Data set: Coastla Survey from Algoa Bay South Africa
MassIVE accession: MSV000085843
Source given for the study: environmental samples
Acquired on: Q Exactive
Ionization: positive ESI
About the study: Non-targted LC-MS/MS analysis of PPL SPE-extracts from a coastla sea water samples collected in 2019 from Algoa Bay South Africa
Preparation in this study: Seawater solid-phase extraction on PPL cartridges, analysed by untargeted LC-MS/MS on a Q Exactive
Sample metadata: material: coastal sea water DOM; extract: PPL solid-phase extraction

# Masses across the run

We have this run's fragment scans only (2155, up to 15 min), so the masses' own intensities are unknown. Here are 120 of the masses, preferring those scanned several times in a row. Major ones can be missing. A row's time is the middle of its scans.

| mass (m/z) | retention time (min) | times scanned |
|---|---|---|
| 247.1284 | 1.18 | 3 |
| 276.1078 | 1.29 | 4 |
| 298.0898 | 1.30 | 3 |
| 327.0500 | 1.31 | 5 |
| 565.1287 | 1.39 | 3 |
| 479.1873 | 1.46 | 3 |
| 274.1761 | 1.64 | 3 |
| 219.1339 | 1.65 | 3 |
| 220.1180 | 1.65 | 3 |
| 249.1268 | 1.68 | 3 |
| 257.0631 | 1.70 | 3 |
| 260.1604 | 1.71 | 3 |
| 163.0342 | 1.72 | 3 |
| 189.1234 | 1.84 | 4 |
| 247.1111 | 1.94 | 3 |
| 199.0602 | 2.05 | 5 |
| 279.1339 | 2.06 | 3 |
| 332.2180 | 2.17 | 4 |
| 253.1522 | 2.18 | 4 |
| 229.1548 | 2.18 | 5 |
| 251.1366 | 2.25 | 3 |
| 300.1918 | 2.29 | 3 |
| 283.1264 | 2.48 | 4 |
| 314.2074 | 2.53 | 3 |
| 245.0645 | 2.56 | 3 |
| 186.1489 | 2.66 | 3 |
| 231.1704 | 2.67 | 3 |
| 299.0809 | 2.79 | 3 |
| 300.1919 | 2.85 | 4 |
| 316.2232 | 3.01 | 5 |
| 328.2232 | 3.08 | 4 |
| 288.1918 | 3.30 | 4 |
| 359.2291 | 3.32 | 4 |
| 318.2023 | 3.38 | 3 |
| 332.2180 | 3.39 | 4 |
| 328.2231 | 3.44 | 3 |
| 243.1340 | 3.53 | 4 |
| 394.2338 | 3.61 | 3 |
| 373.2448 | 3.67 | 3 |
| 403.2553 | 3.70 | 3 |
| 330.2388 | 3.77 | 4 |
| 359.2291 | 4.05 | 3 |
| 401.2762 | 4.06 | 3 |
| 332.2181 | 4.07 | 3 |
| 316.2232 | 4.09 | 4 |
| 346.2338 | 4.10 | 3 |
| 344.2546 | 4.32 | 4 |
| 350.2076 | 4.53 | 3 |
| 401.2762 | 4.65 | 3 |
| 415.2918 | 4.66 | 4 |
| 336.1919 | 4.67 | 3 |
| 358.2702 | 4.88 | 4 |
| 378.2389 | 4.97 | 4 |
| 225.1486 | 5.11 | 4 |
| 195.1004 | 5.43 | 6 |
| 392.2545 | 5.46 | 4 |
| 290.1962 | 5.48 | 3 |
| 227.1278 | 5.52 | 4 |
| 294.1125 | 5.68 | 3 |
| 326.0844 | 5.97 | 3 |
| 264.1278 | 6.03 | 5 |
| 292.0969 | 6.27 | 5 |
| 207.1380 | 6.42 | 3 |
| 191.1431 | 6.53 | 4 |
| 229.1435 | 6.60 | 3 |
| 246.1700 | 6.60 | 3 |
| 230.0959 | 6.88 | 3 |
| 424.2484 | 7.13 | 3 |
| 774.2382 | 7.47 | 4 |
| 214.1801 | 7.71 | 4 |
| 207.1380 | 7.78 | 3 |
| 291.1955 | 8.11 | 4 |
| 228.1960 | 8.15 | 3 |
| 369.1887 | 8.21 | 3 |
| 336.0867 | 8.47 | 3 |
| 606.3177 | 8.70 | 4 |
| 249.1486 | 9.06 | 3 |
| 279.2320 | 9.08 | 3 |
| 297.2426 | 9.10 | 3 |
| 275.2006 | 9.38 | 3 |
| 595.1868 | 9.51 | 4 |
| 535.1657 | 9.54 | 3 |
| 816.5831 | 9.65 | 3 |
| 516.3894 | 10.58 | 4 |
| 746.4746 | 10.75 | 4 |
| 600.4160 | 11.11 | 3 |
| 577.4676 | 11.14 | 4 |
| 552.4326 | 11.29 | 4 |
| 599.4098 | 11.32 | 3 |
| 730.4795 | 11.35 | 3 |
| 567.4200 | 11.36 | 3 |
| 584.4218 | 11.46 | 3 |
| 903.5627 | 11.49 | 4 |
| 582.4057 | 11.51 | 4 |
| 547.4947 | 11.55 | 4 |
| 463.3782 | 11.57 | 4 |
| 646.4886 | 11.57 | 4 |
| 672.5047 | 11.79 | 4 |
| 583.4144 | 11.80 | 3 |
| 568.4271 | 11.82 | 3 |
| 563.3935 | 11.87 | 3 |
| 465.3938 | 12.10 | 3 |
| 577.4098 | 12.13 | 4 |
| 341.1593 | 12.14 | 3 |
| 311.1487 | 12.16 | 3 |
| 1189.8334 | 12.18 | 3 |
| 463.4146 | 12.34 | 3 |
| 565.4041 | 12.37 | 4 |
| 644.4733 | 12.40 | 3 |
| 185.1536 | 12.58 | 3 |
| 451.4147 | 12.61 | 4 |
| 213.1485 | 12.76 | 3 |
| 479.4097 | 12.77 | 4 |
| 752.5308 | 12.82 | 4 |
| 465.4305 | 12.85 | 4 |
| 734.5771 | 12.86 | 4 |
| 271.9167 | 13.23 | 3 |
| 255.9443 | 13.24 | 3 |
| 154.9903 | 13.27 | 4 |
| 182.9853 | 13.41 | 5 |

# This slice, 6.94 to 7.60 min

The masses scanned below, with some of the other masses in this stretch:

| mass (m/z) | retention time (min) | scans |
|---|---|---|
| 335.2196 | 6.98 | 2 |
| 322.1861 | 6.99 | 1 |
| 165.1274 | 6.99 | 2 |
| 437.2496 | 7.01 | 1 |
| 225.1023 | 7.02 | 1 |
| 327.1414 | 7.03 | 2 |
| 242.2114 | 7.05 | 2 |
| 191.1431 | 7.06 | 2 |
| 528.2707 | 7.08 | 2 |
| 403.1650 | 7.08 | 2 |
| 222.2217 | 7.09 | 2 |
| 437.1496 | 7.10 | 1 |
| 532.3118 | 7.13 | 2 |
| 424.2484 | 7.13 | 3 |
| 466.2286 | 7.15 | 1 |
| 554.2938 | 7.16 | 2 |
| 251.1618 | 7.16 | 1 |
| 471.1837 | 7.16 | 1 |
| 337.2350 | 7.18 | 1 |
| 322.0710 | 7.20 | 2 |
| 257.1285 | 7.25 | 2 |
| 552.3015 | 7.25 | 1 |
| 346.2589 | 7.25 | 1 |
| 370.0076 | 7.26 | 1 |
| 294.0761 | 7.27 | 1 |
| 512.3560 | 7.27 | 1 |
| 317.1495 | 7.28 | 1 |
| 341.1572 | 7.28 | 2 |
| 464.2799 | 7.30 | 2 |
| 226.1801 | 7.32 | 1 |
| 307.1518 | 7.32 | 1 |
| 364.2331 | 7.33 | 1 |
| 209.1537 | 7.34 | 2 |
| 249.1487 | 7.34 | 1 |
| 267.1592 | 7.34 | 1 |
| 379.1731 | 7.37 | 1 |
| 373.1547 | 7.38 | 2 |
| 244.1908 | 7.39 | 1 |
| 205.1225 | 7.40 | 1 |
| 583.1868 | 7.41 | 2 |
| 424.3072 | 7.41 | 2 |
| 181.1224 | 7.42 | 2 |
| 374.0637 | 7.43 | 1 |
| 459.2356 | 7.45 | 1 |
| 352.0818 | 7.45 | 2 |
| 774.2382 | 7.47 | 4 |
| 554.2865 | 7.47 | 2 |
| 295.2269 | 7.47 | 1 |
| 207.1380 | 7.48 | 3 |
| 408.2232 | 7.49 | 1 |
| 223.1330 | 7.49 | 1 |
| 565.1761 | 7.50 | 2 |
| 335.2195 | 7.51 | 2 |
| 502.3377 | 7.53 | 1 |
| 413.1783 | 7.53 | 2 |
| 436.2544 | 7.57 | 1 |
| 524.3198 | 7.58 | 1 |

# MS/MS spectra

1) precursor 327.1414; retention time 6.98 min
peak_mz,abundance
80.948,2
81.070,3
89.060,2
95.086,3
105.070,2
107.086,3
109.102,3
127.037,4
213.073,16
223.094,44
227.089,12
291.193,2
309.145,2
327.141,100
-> Ion C14H24NaO7+, likely [M+Na]+ of C14H24O7; structure open. (p = 0.92).
Peak assignments: 81.070 C6H9+ | 89.060 C4H9O2+ | 95.086 C7H11+ | 105.070 C8H9+ | 107.086 C8H11+ | 109.102 C8H13+ | 127.037 C4H8NaO3+ | 213.073 C8H14NaO5+ loss of C6H10O2 | 223.094 C10H16NaO4+ loss of C4H8O3 | 227.089 C9H16NaO5+ loss of C5H8O2 | 327.141 C14H24NaO7+ (precursor)
Candidates for C14H24O7 [M+Na]+, with the chance of each: CCOC(=O)CC(C)OC(=O)CC(C)OC(=O)CC(C)O, p=0.23 | 6-[4-(4-hydroxybutanoyloxy)butanoyloxy]hexanoic acid, O=C(O)CCCCCOC(=O)CCCOC(=O)CCCO, p=0.03 | not listed, p=0.74

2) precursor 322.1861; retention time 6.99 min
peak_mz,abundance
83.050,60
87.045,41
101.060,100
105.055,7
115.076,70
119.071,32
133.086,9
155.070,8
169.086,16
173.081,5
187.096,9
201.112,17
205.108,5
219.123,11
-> Elutes with scan 1, and together they fit one molecule, C14H24O7, as [M+Na]+ there and [M+NH4]+ here. The ion is then C14H28NO7+.
Peak assignments: 83.050 C5H7O+ | 87.045 C4H7O2+ | 101.060 C5H9O2+ | 105.055 C4H9O3+ | 115.076 C6H11O2+ | 119.071 C5H11O3+ | 133.086 C6H13O3+ loss of C8H15NO4 | 155.070 C8H11O3+ | 169.086 C9H13O3+ | 173.081 C8H13O4+ loss of C6H15NO3 | 187.096 C9H15O4+ loss of C5H13NO3 | 201.112 C10H17O4+ loss of C4H11NO3 | 205.108 C9H17O5+ loss of C5H11NO2 | 219.123 C10H19O5+ loss of C4H9NO2
Candidates for C14H24O7 [M+NH4]+, with the chance of each: COC(=O)CC(C)OC(=O)CC(C)OC(=O)CC(C)OC, p=0.14 | CCC(CC(=O)OC(C)CC(=O)OC)OC(=O)CC(C)O (in silico), p=0.03 | not listed, p=0.83

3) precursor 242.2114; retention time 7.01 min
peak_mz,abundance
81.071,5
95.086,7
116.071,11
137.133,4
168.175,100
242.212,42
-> Composition C14H28NO2+; not identified further. (p = 1.00).
Peak assignments: 81.071 C6H9+ loss of C8H19NO2 | 95.086 C7H11+ loss of C7H17NO2 | 116.071 C5H10NO2+ loss of C9H18 | 137.133 C10H17+ loss of C4H11NO2 | 168.175 C11H22N+ loss of C3H6O2 | 242.212 C14H28NO2+ (precursor)

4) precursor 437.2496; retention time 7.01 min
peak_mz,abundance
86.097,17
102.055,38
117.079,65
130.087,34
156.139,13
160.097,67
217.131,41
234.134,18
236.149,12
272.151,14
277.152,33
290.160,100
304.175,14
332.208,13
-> Candidate ion formulas, none certain: C19H37N2O9+, score 0.57. Assuming C19H37N2O9+: peaks explained: 332.208 C16H30NO6+, 304.175 C14H26NO6+, 290.160 C13H24NO6+, 272.151 C13H22NO5+, 236.149 C10H22NO5+, 234.134 C10H20NO5+, 160.097 C7H14NO3+, 156.139 C9H18NO+, 130.087 C6H12NO2+, 102.055 C4H8NO2+, 86.097 C5H12N+.

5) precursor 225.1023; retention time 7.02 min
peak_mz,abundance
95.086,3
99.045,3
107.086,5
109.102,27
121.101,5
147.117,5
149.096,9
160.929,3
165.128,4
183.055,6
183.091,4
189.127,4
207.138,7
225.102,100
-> Formula only (level 4): ion C14H13N2O+; adduct uncertain.
Peak assignments: 183.055 C11H7N2O+ loss of C3H6 | 183.091 C12H11N2+ loss of C2H2O | 225.102 C14H13N2O+ (precursor)

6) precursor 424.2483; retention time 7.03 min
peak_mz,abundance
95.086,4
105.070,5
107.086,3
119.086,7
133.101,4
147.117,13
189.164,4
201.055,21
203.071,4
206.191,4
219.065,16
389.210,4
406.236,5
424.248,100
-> Composition C26H34NO4+; not identified further. (p = 0.99).
Peak assignments: 95.086 C7H11+ | 105.070 C8H9+ | 107.086 C8H11+ | 119.086 C9H11+ | 133.101 C10H13+ | 147.117 C11H15+ | 189.164 C14H21+ | 201.055 C12H9O3+ | 203.071 C12H11O3+ | 206.191 C14H24N+ | 219.065 C12H11O4+ | 424.248 C26H34NO4+ (precursor)

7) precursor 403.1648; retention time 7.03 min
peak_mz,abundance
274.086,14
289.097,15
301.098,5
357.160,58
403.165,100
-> Tentative composition C24H23N2O4+. (p = 0.66).
Peak assignments: 274.086 C18H12NO2+ loss of C6H11NO2 | 289.097 C18H13N2O2+ loss of C6H10O2 | 301.098 C19H13N2O2+ loss of C5H10O2 | 357.160 C23H21N2O2+ loss of CH2O2 | 403.165 C24H23N2O4+ (precursor)

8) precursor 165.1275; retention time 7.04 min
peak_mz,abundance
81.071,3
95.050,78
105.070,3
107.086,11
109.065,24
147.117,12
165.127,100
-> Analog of Cashmeran (CC1C(C)(C)C2=C(C(=O)CCC2)C1(C)C); mass difference -42.0470, -C3H6. Formula C11H16O, [M+H]+. Treat the relationship as a lead only.
Peak assignments: 81.071 C6H9+ loss of C5H8O | 95.050 C6H7O+ loss of C5H10 | 105.070 C8H9+ loss of C3H8O | 107.086 C8H11+ loss of C3H6O | 109.065 C7H9O+ loss of C4H8 | 147.117 C11H15+ loss of H2O | 165.127 C11H17O+ (precursor)

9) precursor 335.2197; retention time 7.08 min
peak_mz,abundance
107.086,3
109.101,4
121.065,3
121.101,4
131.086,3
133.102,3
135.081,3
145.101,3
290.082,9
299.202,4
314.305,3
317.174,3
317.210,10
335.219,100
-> Tentative composition C18H32NaO4+. (p = 0.57).
Peak assignments: 107.086 C8H11+ | 109.101 C8H13+ | 121.065 C8H9O+ | 121.101 C9H13+ | 131.086 C10H11+ | 133.102 C10H13+ | 135.081 C9H11O+ | 145.101 C11H13+ | 317.210 C18H30NaO3+ loss of H2O | 335.219 C18H32NaO4+ (precursor)

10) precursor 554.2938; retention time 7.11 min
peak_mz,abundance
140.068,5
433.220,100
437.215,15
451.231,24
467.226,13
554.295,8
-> Ion C26H45NNaO10+, likely [M+Na]+ of C26H45NO10; structure open. Another ion of the same compound would help confirm this. (p = 0.77).
Peak assignments: 140.068 C5H11NNaO2+ | 433.220 C22H34NaO7+ loss of C4H11NO3 | 437.215 C21H34NaO8+ loss of C5H11NO2 | 451.231 C22H36NaO8+ loss of C4H9NO2 | 467.226 C22H36NaO9+ loss of C4H9NO | 554.295 C26H45NNaO10+ (precursor)

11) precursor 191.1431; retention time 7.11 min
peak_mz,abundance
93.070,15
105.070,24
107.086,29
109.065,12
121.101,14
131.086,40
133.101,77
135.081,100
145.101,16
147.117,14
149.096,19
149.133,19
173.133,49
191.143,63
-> Composition C13H19O+; not identified further. (p = 1.00).
Peak assignments: 93.070 C7H9+ loss of C6H10O | 105.070 C8H9+ loss of C5H10O | 107.086 C8H11+ loss of C5H8O | 109.065 C7H9O+ loss of C6H10 | 121.101 C9H13+ loss of C4H6O | 131.086 C10H11+ loss of C3H8O | 133.101 C10H13+ loss of C3H6O | 135.081 C9H11O+ loss of C4H8 | 145.101 C11H13+ loss of C2H6O | 147.117 C11H15+ loss of C2H4O | 149.096 C10H13O+ loss of C3H6 | 149.133 C11H17+ loss of C2H2O | 173.133 C13H17+ loss of H2O | 191.143 C13H19O+ (precursor)

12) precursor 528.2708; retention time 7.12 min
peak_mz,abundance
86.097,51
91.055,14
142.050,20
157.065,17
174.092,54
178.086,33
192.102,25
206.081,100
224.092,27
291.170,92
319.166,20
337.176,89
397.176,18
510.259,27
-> Ion C28H38N3O7+, likely [M+H]+ of C28H37N3O7; structure open. (p = 0.86).
Peak assignments: 86.097 C5H12N+ | 91.055 C7H7+ | 142.050 C6H8NO3+ | 157.065 C11H9O+ | 174.092 C11H12NO+ | 178.086 C10H12NO2+ | 192.102 C11H14NO2+ | 206.081 C11H12NO3+ | 224.092 C11H14NO4+ | 291.170 C16H23N2O3+ | 319.166 C17H23N2O4+ | 337.176 C17H25N2O5+ loss of C11H13NO2 | 397.176 C22H25N2O5+ loss of C6H13NO2

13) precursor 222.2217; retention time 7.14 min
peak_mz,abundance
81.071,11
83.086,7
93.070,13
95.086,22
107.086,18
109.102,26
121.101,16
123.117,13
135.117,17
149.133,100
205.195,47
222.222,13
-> Composition C15H28N+; not identified further. (p = 1.00).
Peak assignments: 81.071 C6H9+ loss of C9H19N | 83.086 C6H11+ loss of C9H17N | 93.070 C7H9+ loss of C8H19N | 95.086 C7H11+ loss of C8H17N | 107.086 C8H11+ loss of C7H17N | 109.102 C8H13+ loss of C7H15N | 121.101 C9H13+ loss of C6H15N | 123.117 C9H15+ loss of C6H13N | 135.117 C10H15+ loss of C5H13N | 149.133 C11H17+ loss of C4H11N | 205.195 C15H25+ loss of NH3 | 222.222 C15H28N+ (precursor)

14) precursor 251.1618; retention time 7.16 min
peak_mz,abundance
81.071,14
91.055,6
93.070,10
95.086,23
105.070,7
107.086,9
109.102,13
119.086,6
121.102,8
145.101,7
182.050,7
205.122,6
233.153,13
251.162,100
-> Precursor loses H2O to 233.153. Small ions: 109.102 C8H13+, 95.086 C7H11+.

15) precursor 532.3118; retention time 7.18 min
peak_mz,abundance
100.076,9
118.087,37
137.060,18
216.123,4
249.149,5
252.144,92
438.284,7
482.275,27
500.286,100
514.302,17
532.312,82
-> Appears at about the same time as scan 10, and together they fit one molecule, C26H45NO10, as [M+Na]+ there and [M+H]+ here. The ion is then C26H46NO10+.
Peak assignments: 100.076 C5H10NO+ | 118.087 C5H12NO2+ | 137.060 C8H9O2+ | 216.123 C10H18NO4+ | 249.149 C15H21O3+ | 252.144 C10H22NO6+ | 482.275 C25H40NO8+ | 500.286 C25H42NO9+ loss of CH4O | 514.302 C26H44NO9+ loss of H2O | 532.312 C26H46NO10+ (precursor)

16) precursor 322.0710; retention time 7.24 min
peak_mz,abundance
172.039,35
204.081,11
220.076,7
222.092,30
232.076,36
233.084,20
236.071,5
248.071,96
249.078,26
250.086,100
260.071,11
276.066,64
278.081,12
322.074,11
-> Ion C18H12NO5+, likely [M+H]+ of C18H11NO5; structure open. (p = 0.92).
Peak assignments: 172.039 C10H6NO2+ loss of C8H6O3 | 204.081 C15H10N+ loss of C3H2O5 | 220.076 C15H10NO+ loss of C3H2O4 | 222.092 C15H12NO+ loss of C3O4 | 232.076 C16H10NO+ loss of C2H2O4 | 233.084 C16H11NO+• | 236.071 C15H10NO2+ loss of C3H2O3 | 248.071 C16H10NO2+ loss of C2H2O3 | 249.078 C16H11NO2+• | 250.086 C16H12NO2+ loss of C2O3 | 260.071 C17H10NO2+ loss of CH2O3 | 276.066 C17H10NO3+ loss of CH2O2 | 278.081 C17H12NO3+ loss of CO2 | 322.074 C18H12NO5+ (precursor)

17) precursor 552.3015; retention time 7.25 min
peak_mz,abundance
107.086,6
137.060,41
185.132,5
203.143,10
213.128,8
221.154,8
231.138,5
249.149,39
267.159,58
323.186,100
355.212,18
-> Ion C25H46NO12+, likely [M+NH4]+ of C25H42O12; structure open. (p = 0.96).
Peak assignments: 107.086 C8H11+ | 137.060 C8H9O2+ | 185.132 C14H17+ | 203.143 C14H19O+ | 213.128 C15H17O+ | 221.154 C14H21O2+ | 231.138 C15H19O2+ | 249.149 C15H21O3+ | 267.159 C15H23O4+ | 355.212 C19H31O6+ loss of C6H15NO6

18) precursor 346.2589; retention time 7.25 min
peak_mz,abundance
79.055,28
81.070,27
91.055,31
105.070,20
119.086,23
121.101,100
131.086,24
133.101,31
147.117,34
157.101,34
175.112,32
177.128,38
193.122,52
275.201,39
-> Ion C18H36NO5+, likely [M+NH4]+ of C18H32O5; structure open. (p = 0.94). Likely class: Fatty Acyls.
Peak assignments: 79.055 C6H7+ | 81.070 C6H9+ | 91.055 C7H7+ | 105.070 C8H9+ | 119.086 C9H11+ | 121.101 C9H13+ | 131.086 C10H11+ | 133.101 C10H13+ | 147.117 C11H15+ | 157.101 C12H13+ | 175.112 C12H15O+ | 177.128 C12H17O+ | 275.201 C18H27O2+

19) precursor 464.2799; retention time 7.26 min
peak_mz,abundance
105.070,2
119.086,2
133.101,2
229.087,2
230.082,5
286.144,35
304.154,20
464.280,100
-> Composition C29H38NO4+; not identified further. (p = 0.93).
Peak assignments: 105.070 C8H9+ | 119.086 C9H11+ | 133.101 C10H13+ | 229.087 C14H13O3+ | 230.082 C13H12NO3+ | 286.144 C17H20NO3+ loss of C12H18O | 304.154 C17H22NO4+ loss of C12H16 | 464.280 C29H38NO4+ (precursor)

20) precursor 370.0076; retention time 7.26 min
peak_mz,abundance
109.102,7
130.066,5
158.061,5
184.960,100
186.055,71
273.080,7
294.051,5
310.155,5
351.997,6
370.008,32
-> Tentative composition C18H13BrNO3+. (p = 0.59).
Peak assignments: 130.066 C9H8N+ | 158.061 C10H8NO+ | 184.960 C7H6BrO+ loss of C11H7NO2 | 186.055 C11H8NO2+ loss of C7H5BrO | 351.997 C18H11BrNO2+ loss of H2O | 370.008 C18H13BrNO3+ (precursor)

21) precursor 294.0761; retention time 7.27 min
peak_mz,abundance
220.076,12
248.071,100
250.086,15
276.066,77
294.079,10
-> Ion C17H12NO4+, likely [M+H]+ of C17H11NO4; structure open. (p = 0.95).
Peak assignments: 220.076 C15H10NO+ loss of C2H2O3 | 248.071 C16H10NO2+ loss of CH2O2 | 250.086 C16H12NO2+ loss of CO2 | 276.066 C17H10NO3+ loss of H2O | 294.079 C17H12NO4+ (precursor)
Candidates for C17H11NO4 [M+H]+, with the chance of each: 2-[(3,4-dioxonaphthalen-1-yl)amino]benzoic acid, O=C1C=C(Nc2ccccc2C(=O)O)c2ccccc2C1=O, p=0.06 | 3-phenylquinoline-2,4-dicarboxylic acid, O=C(O)c1nc2ccccc2c(C(=O)O)c1-c1ccccc1, p=0.04 | 1-hydroxy-4-oxo-3-phenyliminonaphthalene-2-carboxylic acid, O=C(O)C1=C(O)c2ccccc2C(=O)C1=Nc1ccccc1, p=0.04 | 2-[(1,4-dioxonaphthalen-2-yl)amino]benzoic acid, O=C(O)c1ccccc1NC1=CC(=O)c2ccccc2C1=O, p=0.03 | not listed, p=0.83

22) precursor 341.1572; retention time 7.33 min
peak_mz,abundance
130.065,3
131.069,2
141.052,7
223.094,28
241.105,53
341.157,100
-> Ion C15H26NaO7+, likely [M+Na]+ of C15H26O7; structure open. (p = 0.97).
Peak assignments: 141.052 C5H10NaO3+ | 223.094 C10H16NaO4+ loss of C5H10O3 | 241.105 C10H18NaO5+ loss of C5H8O2 | 341.157 C15H26NaO7+ (precursor)

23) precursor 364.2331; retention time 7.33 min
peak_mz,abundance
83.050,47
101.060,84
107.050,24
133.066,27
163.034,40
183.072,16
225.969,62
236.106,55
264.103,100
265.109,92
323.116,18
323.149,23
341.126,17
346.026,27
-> Small ions: 107.050 C7H7O+, 101.060 C5H9O2+, 83.050 C5H7O+.

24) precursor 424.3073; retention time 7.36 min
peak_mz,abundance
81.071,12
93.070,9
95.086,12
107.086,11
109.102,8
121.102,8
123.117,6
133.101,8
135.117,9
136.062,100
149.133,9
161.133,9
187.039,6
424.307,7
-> Ion C25H38N5O+, likely [M+H]+ of C25H37N5O; structure open. (p = 0.76).
Peak assignments: 81.071 C6H9+ | 93.070 C7H9+ | 95.086 C7H11+ | 107.086 C8H11+ | 109.102 C8H13+ | 121.102 C9H13+ | 123.117 C9H15+ | 133.101 C10H13+ | 135.117 C10H15+ | 136.062 C5H6N5+ | 149.133 C11H17+ | 161.133 C12H17+ | 424.307 C25H38N5O+ (precursor)

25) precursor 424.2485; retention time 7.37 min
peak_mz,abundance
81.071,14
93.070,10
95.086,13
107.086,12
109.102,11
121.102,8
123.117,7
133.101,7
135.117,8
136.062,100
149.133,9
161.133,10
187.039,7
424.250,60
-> Small ions: 161.133 C12H17+, 149.133 C11H17+, 136.062 C5H6N5+, 135.117 C10H15+, 133.101 C10H13+, 123.117 C9H15+, 121.102 C9H13+, 109.102 C8H13+, 107.086 C8H11+, 95.086 C7H11+, 93.070 C7H9+, 81.071 C6H9+.

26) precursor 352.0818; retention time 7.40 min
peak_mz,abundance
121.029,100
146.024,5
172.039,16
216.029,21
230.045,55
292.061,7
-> Composition C19H14NO6+; not identified further. (p = 0.97).
Peak assignments: 121.029 C7H5O2+ | 172.039 C10H6NO2+ loss of C9H8O4 | 216.029 C11H6NO4+ loss of C8H8O2 | 230.045 C12H8NO4+ loss of C7H6O2 | 292.061 C17H10NO4+ loss of C2H4O2

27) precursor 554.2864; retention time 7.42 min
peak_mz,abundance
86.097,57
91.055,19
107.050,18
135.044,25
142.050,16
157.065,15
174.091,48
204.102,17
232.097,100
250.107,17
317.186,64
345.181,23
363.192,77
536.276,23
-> Ion C30H40N3O7+, likely [M+H]+ of C30H39N3O7; structure open. (p = 0.97). Likely class: Carboxylic acids and derivatives.
Peak assignments: 86.097 C5H12N+ | 91.055 C7H7+ | 107.050 C7H7O+ | 135.044 C8H7O2+ | 142.050 C6H8NO3+ | 157.065 C11H9O+ | 174.091 C11H12NO+ | 204.102 C12H14NO2+ | 232.097 C13H14NO3+ | 250.107 C13H16NO4+ | 317.186 C18H25N2O3+ | 345.181 C19H25N2O4+ | 363.192 C19H27N2O5+ loss of C11H13NO2 | 536.276 C30H38N3O6+ loss of H2O

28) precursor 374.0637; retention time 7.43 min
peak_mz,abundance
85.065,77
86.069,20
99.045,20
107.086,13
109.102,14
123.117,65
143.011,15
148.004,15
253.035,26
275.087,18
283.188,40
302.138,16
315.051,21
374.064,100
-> Composition C19H13NNaO6+; not identified further. Another ion of the same compound would help confirm this.

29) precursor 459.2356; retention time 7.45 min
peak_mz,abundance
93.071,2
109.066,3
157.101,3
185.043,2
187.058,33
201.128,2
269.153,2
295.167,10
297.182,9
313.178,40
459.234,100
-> Ion C24H36NaO7+, likely [M+Na]+ of C24H36O7; structure open. (p = 0.93).
Peak assignments: 93.071 C7H9+ | 109.066 C7H9O+ | 157.101 C12H13+ | 185.043 C6H10NaO5+ | 187.058 C6H12NaO5+ | 201.128 C14H17O+ | 295.167 C18H24NaO2+ loss of C6H12O5 | 297.182 C18H26NaO2+ loss of C6H10O5 | 313.178 C18H26NaO3+ loss of C6H10O4 | 459.234 C24H36NaO7+ (precursor)

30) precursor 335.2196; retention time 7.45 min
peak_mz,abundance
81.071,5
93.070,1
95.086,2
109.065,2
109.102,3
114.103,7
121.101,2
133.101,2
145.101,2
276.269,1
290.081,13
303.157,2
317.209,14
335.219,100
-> Tentative composition C18H32NaO4+. (p = 0.57).
Peak assignments: 81.071 C6H9+ | 93.070 C7H9+ | 95.086 C7H11+ | 109.065 C7H9O+ | 109.102 C8H13+ | 121.101 C9H13+ | 133.101 C10H13+ | 145.101 C11H13+ | 317.209 C18H30NaO3+ loss of H2O | 335.219 C18H32NaO4+ (precursor)

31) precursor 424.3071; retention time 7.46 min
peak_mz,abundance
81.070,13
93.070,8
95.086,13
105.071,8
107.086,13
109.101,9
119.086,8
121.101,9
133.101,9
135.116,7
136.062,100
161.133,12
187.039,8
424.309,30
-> Ion C25H38N5O+, likely [M+H]+ of C25H37N5O; structure open. (p = 0.75).
Peak assignments: 81.070 C6H9+ | 93.070 C7H9+ | 95.086 C7H11+ | 105.071 C8H9+ | 107.086 C8H11+ | 109.101 C8H13+ | 119.086 C9H11+ | 121.101 C9H13+ | 133.101 C10H13+ | 135.116 C10H15+ | 136.062 C5H6N5+ | 161.133 C12H17+ | 424.309 C25H38N5O+ (precursor)

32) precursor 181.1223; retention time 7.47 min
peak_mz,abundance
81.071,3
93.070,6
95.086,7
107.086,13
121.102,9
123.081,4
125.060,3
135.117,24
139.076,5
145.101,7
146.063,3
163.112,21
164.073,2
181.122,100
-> [M+H]+ of C11H16O2, probably Dihydroactinidiolide, CC1(C)CCCC2(C)OC(=O)C=C12. (p = 0.83). Likely class: Benzofurans.
Peak assignments: 81.071 C6H9+ loss of C5H8O2 | 93.070 C7H9+ loss of C4H8O2 | 95.086 C7H11+ loss of C4H6O2 | 107.086 C8H11+ loss of C3H6O2 | 121.102 C9H13+ loss of C2H4O2 | 123.081 C8H11O+ loss of C3H6O | 125.060 C7H9O2+ loss of C4H8 | 135.117 C10H15+ loss of CH2O2 | 139.076 C8H11O2+ loss of C3H6 | 145.101 C11H13+ loss of 2 H2O | 163.112 C11H15O+ loss of H2O | 181.122 C11H17O2+ (precursor)
Candidates for C11H16O2 [M+H]+, with the chance of each: Dihydroactinidiolide, CC1(C)CCCC2(C)OC(=O)C=C12, p=0.83 | not listed, p=0.17

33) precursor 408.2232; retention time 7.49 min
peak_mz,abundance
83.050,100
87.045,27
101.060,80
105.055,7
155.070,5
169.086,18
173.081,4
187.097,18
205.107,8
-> Ion C18H34NO9+, likely [M+NH4]+ of C18H30O9; structure open. (p = 0.97). Likely class: Carboxylic acids and derivatives.
Peak assignments: 83.050 C5H7O+ | 87.045 C4H7O2+ | 101.060 C5H9O2+ | 105.055 C4H9O3+ | 155.070 C8H11O3+ | 169.086 C9H13O3+ | 173.081 C8H13O4+ | 187.097 C9H15O4+ | 205.107 C9H17O5+

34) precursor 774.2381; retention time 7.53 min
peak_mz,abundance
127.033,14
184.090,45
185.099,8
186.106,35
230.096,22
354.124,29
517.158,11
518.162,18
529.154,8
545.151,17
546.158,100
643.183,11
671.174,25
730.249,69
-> Precursor loses CO2 to 730.249.

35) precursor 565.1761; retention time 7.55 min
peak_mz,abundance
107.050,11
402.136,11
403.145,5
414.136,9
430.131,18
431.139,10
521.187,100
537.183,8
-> Precursor loses CO2 to 521.187. Small ions: 107.050 C7H7O+.

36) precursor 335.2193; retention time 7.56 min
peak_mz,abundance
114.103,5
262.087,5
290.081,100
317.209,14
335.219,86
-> Tentative composition C18H32NaO4+. Some main peaks are unassigned, so the spectrum may be mixed.

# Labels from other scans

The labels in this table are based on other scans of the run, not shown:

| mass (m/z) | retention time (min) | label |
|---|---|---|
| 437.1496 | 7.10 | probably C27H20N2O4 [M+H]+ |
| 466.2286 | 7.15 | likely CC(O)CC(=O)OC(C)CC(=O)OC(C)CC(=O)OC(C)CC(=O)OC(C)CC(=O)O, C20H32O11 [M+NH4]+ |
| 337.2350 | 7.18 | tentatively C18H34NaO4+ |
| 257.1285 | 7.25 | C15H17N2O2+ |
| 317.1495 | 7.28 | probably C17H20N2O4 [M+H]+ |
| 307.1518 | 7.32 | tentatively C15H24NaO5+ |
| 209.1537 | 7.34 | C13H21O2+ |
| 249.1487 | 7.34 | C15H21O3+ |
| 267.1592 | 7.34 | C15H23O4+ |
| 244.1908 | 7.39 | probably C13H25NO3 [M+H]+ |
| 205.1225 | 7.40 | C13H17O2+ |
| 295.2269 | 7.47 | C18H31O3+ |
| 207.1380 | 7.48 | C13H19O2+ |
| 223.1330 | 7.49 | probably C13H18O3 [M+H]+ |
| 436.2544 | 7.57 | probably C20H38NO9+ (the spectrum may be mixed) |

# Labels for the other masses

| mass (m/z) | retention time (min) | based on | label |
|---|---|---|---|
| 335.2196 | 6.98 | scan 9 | tentatively C18H32NaO4+ |
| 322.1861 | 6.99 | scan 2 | probably C14H24O7 [M+NH4]+ |
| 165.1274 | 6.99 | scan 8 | probably C11H16O [M+H]+ |
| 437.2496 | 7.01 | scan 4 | unknown |
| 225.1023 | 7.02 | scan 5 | C14H13N2O+ |
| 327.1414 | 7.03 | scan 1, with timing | probably [M+Na]+ of the molecule that gives 322.1861 (C14H24O7) |
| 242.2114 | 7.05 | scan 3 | C14H28NO2+ |
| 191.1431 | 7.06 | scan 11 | C13H19O+ |
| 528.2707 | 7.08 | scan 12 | probably C28H37N3O7 [M+H]+ |
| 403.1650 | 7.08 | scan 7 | tentatively C24H23N2O4+ |
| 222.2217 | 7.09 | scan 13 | C15H28N+ |
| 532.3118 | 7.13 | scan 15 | probably C26H45NO10 [M+H]+ |
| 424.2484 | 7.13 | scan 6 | C26H34NO4+ |
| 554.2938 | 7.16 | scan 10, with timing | probably [M+Na]+ of the molecule that gives 532.3118 (C26H45NO10) |
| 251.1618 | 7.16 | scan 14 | unknown |
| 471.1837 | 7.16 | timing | probably [M+Na]+ of the molecule that gives 466.2286 (C20H32O11) |
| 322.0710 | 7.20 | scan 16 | probably C18H11NO5 [M+H]+ |
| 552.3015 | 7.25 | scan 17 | probably C25H42O12 [M+NH4]+ |
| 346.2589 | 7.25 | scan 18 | probably C18H32O5 [M+NH4]+ |
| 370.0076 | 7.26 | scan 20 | tentatively C18H13BrNO3+ |
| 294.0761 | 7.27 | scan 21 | probably C17H11NO4 [M+H]+ |
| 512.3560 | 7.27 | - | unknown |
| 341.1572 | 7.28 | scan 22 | probably C15H26O7 [M+Na]+ |
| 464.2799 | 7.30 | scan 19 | C29H38NO4+ |
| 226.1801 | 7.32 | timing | probably [M+H-H2O]+ of the molecule that gives 244.1908 (C13H25NO3) |
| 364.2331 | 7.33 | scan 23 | unknown |
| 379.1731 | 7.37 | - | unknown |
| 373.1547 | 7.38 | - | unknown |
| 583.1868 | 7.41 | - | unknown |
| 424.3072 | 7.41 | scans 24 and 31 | probably C25H37N5O [M+H]+ |
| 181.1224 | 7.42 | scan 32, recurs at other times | likely Dihydroactinidiolide, C11H16O2 [M+H]+ (perhaps background, or a peak's tail) |
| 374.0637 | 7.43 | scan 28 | probably C19H13NNaO6+ |
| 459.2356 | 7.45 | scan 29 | probably C24H36O7 [M+Na]+ |
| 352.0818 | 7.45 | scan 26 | C19H14NO6+ |
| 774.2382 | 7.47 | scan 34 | unknown |
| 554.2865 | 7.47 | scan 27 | probably C30H39N3O7 [M+H]+ |
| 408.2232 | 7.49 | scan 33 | probably C18H30O9 [M+NH4]+ |
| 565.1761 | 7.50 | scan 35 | unknown |
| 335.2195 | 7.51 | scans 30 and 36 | tentatively C18H32NaO4+ |
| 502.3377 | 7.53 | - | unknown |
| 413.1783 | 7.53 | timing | probably [M+Na]+ of the molecule that gives 408.2232 (C18H30O9) |
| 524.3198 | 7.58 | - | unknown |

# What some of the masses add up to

- At 6.99 min, 2 masses probably come from one molecule, C14H24O7: 322.1861 [M+NH4]+ and 327.1414 [M+Na]+.
- At 7.13 min, 2 masses probably come from one molecule, C26H45NO10: 532.3118 [M+H]+ and 554.2938 [M+Na]+.
- At 7.15 min, 2 masses probably come from one molecule, likely CC(O)CC(=O)OC(C)CC(=O)OC(C)CC(=O)OC(C)CC(=O)OC(C)CC(=O)O (C20H32O11): 466.2286 [M+NH4]+ and 471.1837 [M+Na]+.
- At 7.39 min, 2 masses probably come from one molecule, C13H25NO3: 244.1908 [M+H]+ and 226.1801 [M+H-H2O]+.
- At 7.49 min, 2 masses probably come from one molecule, C18H30O9: 408.2232 [M+NH4]+ and 413.1783 [M+Na]+.